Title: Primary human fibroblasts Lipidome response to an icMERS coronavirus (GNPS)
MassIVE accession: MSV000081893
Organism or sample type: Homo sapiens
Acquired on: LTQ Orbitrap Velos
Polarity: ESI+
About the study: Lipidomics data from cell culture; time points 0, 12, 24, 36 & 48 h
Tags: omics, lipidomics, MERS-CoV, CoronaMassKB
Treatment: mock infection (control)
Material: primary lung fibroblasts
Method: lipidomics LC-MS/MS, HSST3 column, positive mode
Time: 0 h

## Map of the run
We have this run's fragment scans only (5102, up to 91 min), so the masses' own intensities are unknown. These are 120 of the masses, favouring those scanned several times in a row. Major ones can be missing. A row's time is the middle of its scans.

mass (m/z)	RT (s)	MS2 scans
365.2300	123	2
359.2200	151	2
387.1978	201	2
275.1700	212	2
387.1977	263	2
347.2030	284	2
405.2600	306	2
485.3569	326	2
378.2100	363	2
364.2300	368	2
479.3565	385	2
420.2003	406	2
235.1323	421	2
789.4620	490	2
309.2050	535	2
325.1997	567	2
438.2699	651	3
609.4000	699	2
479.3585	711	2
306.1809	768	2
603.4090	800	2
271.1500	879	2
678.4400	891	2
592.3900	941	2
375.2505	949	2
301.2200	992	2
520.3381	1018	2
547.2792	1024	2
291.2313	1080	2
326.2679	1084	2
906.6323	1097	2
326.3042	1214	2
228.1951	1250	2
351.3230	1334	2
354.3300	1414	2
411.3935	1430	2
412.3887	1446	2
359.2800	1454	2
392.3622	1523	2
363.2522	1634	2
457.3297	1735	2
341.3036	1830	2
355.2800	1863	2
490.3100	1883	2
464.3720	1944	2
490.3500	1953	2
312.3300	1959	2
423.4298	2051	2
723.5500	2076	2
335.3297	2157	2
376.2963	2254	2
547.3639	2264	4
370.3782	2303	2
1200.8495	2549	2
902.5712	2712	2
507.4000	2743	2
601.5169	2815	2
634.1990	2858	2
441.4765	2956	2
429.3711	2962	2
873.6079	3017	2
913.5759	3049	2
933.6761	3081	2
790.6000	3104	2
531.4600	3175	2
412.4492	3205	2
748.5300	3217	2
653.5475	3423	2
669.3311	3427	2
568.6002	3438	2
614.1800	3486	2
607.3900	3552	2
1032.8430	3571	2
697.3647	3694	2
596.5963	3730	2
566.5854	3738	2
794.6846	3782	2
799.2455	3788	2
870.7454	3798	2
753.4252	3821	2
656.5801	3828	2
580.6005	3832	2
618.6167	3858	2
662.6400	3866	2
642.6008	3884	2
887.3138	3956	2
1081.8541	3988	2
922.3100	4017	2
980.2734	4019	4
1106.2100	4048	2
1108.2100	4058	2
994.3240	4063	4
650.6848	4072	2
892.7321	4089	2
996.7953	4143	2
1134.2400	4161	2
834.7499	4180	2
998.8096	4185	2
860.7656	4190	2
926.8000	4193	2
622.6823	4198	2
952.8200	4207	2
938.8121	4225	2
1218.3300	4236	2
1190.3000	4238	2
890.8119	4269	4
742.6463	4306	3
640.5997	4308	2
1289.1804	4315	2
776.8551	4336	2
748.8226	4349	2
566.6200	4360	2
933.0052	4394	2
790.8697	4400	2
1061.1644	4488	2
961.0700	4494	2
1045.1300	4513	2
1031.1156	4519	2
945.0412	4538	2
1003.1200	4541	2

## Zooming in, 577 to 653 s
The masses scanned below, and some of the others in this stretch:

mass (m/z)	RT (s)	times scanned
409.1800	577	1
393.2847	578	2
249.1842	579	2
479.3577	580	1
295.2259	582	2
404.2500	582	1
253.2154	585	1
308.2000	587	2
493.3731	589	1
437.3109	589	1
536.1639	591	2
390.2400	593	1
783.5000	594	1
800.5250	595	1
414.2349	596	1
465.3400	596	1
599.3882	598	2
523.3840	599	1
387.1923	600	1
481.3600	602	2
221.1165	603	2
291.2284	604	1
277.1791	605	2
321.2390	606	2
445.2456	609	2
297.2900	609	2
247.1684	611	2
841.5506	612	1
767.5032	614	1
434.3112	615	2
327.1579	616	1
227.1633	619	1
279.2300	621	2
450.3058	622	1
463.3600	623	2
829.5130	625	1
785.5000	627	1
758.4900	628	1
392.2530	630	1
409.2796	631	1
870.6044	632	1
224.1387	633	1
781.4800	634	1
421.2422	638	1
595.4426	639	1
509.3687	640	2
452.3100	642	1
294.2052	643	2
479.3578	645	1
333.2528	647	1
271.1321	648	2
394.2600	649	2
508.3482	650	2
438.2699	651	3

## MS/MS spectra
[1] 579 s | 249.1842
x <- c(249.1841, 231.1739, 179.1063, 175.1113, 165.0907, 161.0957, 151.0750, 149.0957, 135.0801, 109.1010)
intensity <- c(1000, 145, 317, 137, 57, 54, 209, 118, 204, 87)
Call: C16H25O2+; most likely C16H24O2 as [M+H]+. No structure assigned. Estimated probability 0.97.
Fragment ions: 249.1841 = C16H25O2+ precursor; 231.1739 = C16H23O+ (H2O lost); 179.1063 = C11H15O2+ (C5H10 lost); 175.1113 = C12H15O+ (C4H10O lost); 165.0907 = C10H13O2+ (C6H12 lost); 161.0957 = C11H13O+ (C5H12O lost); 151.0750 = C9H11O2+ (C7H14 lost); 149.0957 = C10H13O+; 135.0801 = C9H11O+; 109.1010 = C8H13+

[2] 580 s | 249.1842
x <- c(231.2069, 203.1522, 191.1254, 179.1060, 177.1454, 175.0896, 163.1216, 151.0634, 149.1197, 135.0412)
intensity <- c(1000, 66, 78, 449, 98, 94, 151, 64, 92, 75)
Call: Best ion formula, uncertain: C16H25O2+. This scan alone may not settle the call. Some main peaks are unassigned, so the spectrum may be mixed.

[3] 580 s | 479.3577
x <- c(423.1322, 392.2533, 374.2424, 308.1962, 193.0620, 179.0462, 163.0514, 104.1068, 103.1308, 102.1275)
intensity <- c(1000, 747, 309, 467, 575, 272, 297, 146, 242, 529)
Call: Fragments with one fitting formula: 104.1068 C5H14NO+, 102.1275 C6H16N+.

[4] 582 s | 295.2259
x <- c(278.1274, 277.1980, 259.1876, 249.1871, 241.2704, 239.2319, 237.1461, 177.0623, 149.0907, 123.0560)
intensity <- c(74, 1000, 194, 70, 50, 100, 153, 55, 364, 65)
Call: The ion is C18H31O3+. This scan alone may not settle the call. Some main peaks are unassigned, so the spectrum may be mixed.

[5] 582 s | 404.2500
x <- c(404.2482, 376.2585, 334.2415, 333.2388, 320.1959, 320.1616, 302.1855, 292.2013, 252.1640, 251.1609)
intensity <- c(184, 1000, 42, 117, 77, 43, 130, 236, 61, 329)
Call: Best ion formula, uncertain: C22H34N3O4+. Estimated probability 0.83.
Fragment ions: 376.2585 = C21H34N3O3+ (CO lost); 333.2388 = C19H31N3O2+•; 320.1959 = C17H26N3O3+ (C5H8O lost); 320.1616 = C16H22N3O4+ (C6H12 lost); 302.1855 = C17H24N3O2+; 292.2013 = C16H26N3O2+; 251.1609 = C13H21N3O2+•

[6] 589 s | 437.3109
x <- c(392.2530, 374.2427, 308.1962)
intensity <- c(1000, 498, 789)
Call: Best ion formula, uncertain: C23H41N4O4+. Estimated probability 0.54.
Fragment ions: 392.2530 = C21H34N3O4+ (C2H7N lost); 374.2427 = C21H32N3O3+; 308.1962 = C16H26N3O3+

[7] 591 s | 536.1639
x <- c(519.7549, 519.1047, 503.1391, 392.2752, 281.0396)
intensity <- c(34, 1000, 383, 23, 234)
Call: Likely siloxane background ion. This scan alone may not settle the call. Estimated probability 0.93.

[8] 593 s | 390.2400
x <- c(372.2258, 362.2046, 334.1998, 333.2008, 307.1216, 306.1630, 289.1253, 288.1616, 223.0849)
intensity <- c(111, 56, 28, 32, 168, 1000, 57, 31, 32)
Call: Formula candidates: C18H36N3O4S+, score 0.35.

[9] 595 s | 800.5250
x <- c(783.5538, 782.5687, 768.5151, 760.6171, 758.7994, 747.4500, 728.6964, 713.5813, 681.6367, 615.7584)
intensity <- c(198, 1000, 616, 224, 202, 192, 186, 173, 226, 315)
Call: Best ion formula, uncertain: C42H70N7O8+. Another ion of the same compound would help confirm this. Some main peaks are unassigned, so the spectrum may be mixed.

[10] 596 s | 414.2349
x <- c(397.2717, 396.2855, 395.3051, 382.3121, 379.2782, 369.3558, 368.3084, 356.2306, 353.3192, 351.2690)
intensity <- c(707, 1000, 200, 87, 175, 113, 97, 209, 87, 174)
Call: The ion is C21H33N3NaO4+. Another ion of the same compound would help confirm this.

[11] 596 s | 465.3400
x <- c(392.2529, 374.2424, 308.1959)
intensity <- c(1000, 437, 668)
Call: Formula candidates: C25H45N4O4+, score 0.08.

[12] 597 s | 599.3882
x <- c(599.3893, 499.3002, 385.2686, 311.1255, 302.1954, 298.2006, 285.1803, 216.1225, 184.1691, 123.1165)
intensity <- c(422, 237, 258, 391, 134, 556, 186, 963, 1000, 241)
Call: Best ion formula, uncertain: C31H55N2O9+. Estimated probability 0.67.
Fragment ions: 599.3893 = C31H55N2O9+ precursor; 499.3002 = C25H43N2O8+; 385.2686 = C20H37N2O5+; 311.1255 = C19H19O4+; 302.1954 = C15H28NO5+; 298.2006 = C16H28NO4+; 285.1803 = C14H25N2O4+; 216.1225 = C10H18NO4+; 184.1691 = C11H22NO+; 123.1165 = C9H15+

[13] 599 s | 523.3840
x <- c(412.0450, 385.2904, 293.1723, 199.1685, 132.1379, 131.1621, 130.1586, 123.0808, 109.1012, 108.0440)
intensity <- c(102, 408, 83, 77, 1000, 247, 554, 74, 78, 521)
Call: Fragments with one fitting formula: 132.1379 C7H18NO+, 130.1586 C8H20N+, 123.0808 C8H11O+, 109.1012 C8H13+.

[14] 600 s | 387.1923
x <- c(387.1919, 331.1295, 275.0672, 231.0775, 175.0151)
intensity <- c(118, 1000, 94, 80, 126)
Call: Precursor loses C4H8 to 331.1295. Formula candidates: C19H32O6P+, score 0.13. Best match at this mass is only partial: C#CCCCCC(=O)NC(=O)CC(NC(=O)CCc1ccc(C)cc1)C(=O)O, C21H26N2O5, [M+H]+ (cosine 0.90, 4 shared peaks).

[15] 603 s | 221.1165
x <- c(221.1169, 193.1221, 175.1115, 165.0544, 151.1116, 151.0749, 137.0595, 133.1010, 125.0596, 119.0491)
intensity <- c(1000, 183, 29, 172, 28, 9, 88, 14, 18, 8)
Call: The ion is C13H17O3+. Estimated probability 1.00.
Fragment ions: 221.1169 = C13H17O3+ precursor; 193.1221 = C12H17O2+ (CO lost); 175.1115 = C12H15O+ (CH2O2 lost); 165.0544 = C9H9O3+ (C4H8 lost); 151.1116 = C10H15O+ (C3H2O2 lost); 151.0749 = C9H11O2+ (C4H6O lost); 137.0595 = C8H9O2+ (C5H8O lost); 133.1010 = C10H13+ (C3H4O3 lost); 125.0596 = C7H9O2+ (C6H8O lost); 119.0491 = C8H7O+

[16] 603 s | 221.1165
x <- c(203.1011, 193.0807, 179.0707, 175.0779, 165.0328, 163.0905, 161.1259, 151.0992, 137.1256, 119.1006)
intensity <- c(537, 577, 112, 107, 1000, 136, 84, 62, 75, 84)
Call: The ion is C13H17O3+. This scan alone may not settle the call. Some main peaks are unassigned, so the spectrum may be mixed.

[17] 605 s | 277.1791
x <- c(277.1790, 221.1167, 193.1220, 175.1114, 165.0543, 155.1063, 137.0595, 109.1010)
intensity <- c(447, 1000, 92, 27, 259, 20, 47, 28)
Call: The ion is C17H25O3+. Estimated probability 1.00.
Fragment ions: 277.1790 = C17H25O3+ precursor; 221.1167 = C13H17O3+ (C4H8 lost); 193.1220 = C12H17O2+ (C5H8O lost); 165.0543 = C9H9O3+; 137.0595 = C8H9O2+

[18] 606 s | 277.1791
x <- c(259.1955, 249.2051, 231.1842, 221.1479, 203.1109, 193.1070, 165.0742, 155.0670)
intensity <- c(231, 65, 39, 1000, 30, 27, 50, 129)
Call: The ion is C17H25O3+. This scan alone may not settle the call. Some main peaks are unassigned, so the spectrum may be mixed.

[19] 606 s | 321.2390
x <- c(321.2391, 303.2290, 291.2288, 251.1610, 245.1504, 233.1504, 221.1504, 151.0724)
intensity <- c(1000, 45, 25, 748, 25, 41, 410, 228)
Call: Best ion formula, uncertain: C18H34NaO3+. The call may need more than this one scan. Estimated probability 0.70.
Fragment ions: 321.2391 = C18H34NaO3+ precursor; 303.2290 = C18H32NaO2+ (H2O lost); 251.1610 = C13H24NaO3+ (C5H10 lost); 233.1504 = C13H22NaO2+ (C5H12O lost); 221.1504 = C12H22NaO2+; 151.0724 = C7H12NaO2+

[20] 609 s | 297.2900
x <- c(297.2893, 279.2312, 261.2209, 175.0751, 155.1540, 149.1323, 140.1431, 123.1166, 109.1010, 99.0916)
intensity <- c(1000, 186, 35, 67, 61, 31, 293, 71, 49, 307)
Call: C18H37N2O+; most likely C18H36N2O as [M+H]+. No structure assigned. Estimated probability 0.84.
Ranked candidates for C18H36N2O [M+H]+: 0.16 N-(2,2,6,6-tetramethylpiperidin-4-yl)nonanamide, CCCCCCCCC(=O)NC1CC(C)(C)NC(C)(C)C1; 0.14 CC1(C)CC(OC2CC(C)(C)NC(C)(C)C2)CC(C)(C)N1; 0.10 CC1(C)CCCC(C)(C)N1N1C(C)(C)CC(O)CC1(C)C; 0.60 something else
Fragment ions: 297.2893 = C18H37N2O+ precursor; 155.1540 = C9H19N2+; 149.1323 = C11H17+; 140.1431 = C9H18N+; 123.1166 = C9H15+; 109.1010 = C8H13+; 99.0916 = C5H11N2+

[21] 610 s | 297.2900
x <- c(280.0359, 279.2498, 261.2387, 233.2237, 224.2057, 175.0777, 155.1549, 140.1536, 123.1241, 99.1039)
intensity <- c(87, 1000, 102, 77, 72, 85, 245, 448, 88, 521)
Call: The ion is C18H37N2O+. This scan alone may not settle the call. Some main peaks are unassigned, so the spectrum may be mixed.

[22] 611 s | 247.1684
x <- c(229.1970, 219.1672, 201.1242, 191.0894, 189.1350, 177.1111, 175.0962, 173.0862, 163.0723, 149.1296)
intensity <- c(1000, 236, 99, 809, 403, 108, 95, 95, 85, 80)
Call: The ion is C16H23O2+. This scan alone may not settle the call. Some main peaks are unassigned, so the spectrum may be mixed.

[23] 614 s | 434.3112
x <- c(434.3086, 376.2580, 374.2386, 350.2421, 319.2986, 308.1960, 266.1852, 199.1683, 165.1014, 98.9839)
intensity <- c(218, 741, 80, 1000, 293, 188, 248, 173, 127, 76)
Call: Not annotated.

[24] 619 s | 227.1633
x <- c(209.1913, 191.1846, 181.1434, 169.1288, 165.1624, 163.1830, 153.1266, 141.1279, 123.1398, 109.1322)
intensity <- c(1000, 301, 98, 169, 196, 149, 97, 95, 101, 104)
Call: Best ion formula, uncertain: C13H23O3+. Some main peaks are unassigned, so the spectrum may be mixed.

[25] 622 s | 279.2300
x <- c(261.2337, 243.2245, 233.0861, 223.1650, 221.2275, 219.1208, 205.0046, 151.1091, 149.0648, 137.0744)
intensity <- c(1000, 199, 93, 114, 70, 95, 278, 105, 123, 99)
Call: The ion is C18H31O2+. This scan alone may not settle the call. Some main peaks are unassigned, so the spectrum may be mixed.

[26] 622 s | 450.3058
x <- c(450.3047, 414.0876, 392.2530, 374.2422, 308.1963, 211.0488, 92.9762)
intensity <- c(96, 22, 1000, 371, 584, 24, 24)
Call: No confident match or formula.

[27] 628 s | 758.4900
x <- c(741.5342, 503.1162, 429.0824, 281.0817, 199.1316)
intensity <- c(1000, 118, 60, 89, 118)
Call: The ion is C36H72NO15+. This scan alone may not settle the call. Some main peaks are unassigned, so the spectrum may be mixed.

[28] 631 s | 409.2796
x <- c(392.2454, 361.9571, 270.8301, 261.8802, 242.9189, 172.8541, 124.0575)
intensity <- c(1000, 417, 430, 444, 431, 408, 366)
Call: The ion is C21H37N4O4+. Another ion of the same compound would help confirm this.

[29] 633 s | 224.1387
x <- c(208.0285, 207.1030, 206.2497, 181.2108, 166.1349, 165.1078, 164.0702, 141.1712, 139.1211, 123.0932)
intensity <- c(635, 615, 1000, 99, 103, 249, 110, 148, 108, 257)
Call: The ion is C11H18N3O2+. This scan alone may not settle the call. Some main peaks are unassigned, so the spectrum may be mixed.

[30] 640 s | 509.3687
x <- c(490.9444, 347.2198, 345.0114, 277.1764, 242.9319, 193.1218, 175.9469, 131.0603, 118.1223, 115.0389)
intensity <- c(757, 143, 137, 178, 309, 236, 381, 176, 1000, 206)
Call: Fragments with one fitting formula: 131.0603 C8H7N2+, 118.1223 C6H16NO+, 115.0389 C5H7O3+.

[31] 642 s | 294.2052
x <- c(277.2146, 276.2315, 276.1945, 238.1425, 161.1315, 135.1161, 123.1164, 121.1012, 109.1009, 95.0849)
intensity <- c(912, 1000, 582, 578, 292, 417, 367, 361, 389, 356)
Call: The ion is C17H28NO3+. Estimated probability 0.95.
Fragment ions: 276.1945 = C17H26NO2+ (H2O lost); 238.1425 = C13H20NO3+ (C4H8 lost); 161.1315 = C12H17+; 135.1161 = C10H15+; 123.1164 = C9H15+; 121.1012 = C9H13+; 109.1009 = C8H13+; 95.0849 = C7H11+

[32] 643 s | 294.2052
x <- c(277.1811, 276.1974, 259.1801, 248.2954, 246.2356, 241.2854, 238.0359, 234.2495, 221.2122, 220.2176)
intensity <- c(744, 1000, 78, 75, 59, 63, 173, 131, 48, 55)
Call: Best ion formula, uncertain: C17H28NO3+.

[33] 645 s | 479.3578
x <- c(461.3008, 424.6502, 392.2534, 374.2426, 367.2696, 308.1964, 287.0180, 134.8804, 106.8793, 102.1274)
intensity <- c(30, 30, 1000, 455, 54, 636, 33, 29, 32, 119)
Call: Fragments with one fitting formula: 102.1274 C6H16N+. Formula candidates: C26H47N4O4+, score 0.08.

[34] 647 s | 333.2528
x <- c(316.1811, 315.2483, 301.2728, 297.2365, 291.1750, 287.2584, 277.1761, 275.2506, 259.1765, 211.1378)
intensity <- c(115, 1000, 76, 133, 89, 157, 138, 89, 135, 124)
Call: Best ion formula, uncertain: C20H33N2O2+. Some main peaks are unassigned, so the spectrum may be mixed.

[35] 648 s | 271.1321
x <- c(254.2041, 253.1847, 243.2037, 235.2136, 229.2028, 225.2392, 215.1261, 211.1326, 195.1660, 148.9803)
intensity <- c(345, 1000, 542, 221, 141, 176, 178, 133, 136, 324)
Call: The ion is C17H19O3+. This scan alone may not settle the call. Some main peaks are unassigned, so the spectrum may be mixed.

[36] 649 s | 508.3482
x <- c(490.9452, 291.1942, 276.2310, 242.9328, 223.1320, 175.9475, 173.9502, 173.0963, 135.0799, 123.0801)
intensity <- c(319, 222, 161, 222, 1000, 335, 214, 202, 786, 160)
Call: Unassigned.

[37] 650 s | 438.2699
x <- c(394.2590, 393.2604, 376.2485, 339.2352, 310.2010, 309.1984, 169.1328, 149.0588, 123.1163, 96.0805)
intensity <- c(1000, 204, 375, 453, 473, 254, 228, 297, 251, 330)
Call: Fragments with one fitting formula: 123.1163 C9H15+, 96.0805 C6H10N+.

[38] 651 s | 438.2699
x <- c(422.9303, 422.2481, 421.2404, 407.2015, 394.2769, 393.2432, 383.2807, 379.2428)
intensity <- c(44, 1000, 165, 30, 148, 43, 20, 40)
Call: Formula candidates: C20H40NO9+, score 0.20.

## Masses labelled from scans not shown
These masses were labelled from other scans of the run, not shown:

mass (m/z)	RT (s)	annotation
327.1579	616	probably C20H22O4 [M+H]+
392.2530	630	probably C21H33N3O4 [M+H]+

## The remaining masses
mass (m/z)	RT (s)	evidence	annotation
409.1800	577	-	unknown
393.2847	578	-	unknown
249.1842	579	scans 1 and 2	probably C16H24O2 [M+H]+
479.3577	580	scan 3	unknown
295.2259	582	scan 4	probably C18H31O3+ (the spectrum may be mixed)
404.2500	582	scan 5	tentatively C22H34N3O4+
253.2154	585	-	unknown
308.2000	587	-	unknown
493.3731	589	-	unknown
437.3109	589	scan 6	tentatively C23H41N4O4+
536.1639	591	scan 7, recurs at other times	probably a siloxane background ion (perhaps background, or a peak's tail)
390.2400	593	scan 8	unknown
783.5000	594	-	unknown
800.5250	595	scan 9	tentatively C42H70N7O8+ (the spectrum may be mixed)
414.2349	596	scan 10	probably C21H33N3NaO4+
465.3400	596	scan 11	unknown
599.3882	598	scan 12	tentatively C31H55N2O9+
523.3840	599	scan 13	unknown
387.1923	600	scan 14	unknown
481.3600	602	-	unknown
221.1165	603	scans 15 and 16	C13H17O3+
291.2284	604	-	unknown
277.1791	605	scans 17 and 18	C17H25O3+
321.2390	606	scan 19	tentatively C18H34NaO3+
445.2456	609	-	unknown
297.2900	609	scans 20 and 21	probably C18H36N2O [M+H]+
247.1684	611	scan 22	probably C16H23O2+ (the spectrum may be mixed)
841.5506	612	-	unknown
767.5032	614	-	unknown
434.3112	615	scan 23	unknown
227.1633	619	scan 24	tentatively C13H23O3+ (the spectrum may be mixed)
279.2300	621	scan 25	probably C18H31O2+ (the spectrum may be mixed)
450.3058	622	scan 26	unknown
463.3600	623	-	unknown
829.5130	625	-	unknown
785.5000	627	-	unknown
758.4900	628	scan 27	probably C36H72NO15+ (the spectrum may be mixed)
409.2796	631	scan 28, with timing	probably [M+NH4]+ of the molecule that gives 392.2530 (C21H33N3O4)
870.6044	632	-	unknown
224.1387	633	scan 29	probably C11H18N3O2+ (the spectrum may be mixed)
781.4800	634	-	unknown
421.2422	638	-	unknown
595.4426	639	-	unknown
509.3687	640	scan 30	unknown
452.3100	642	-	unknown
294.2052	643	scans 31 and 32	C17H28NO3+
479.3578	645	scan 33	unknown
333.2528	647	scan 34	tentatively C20H33N2O2+ (the spectrum may be mixed)
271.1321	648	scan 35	probably C17H19O3+ (the spectrum may be mixed)
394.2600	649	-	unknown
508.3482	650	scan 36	unknown
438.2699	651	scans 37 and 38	unknown

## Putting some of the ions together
- At 630 s, 2 masses probably come from one molecule, C21H33N3O4: 392.2530 [M+H]+ and 409.2796 [M+NH4]+.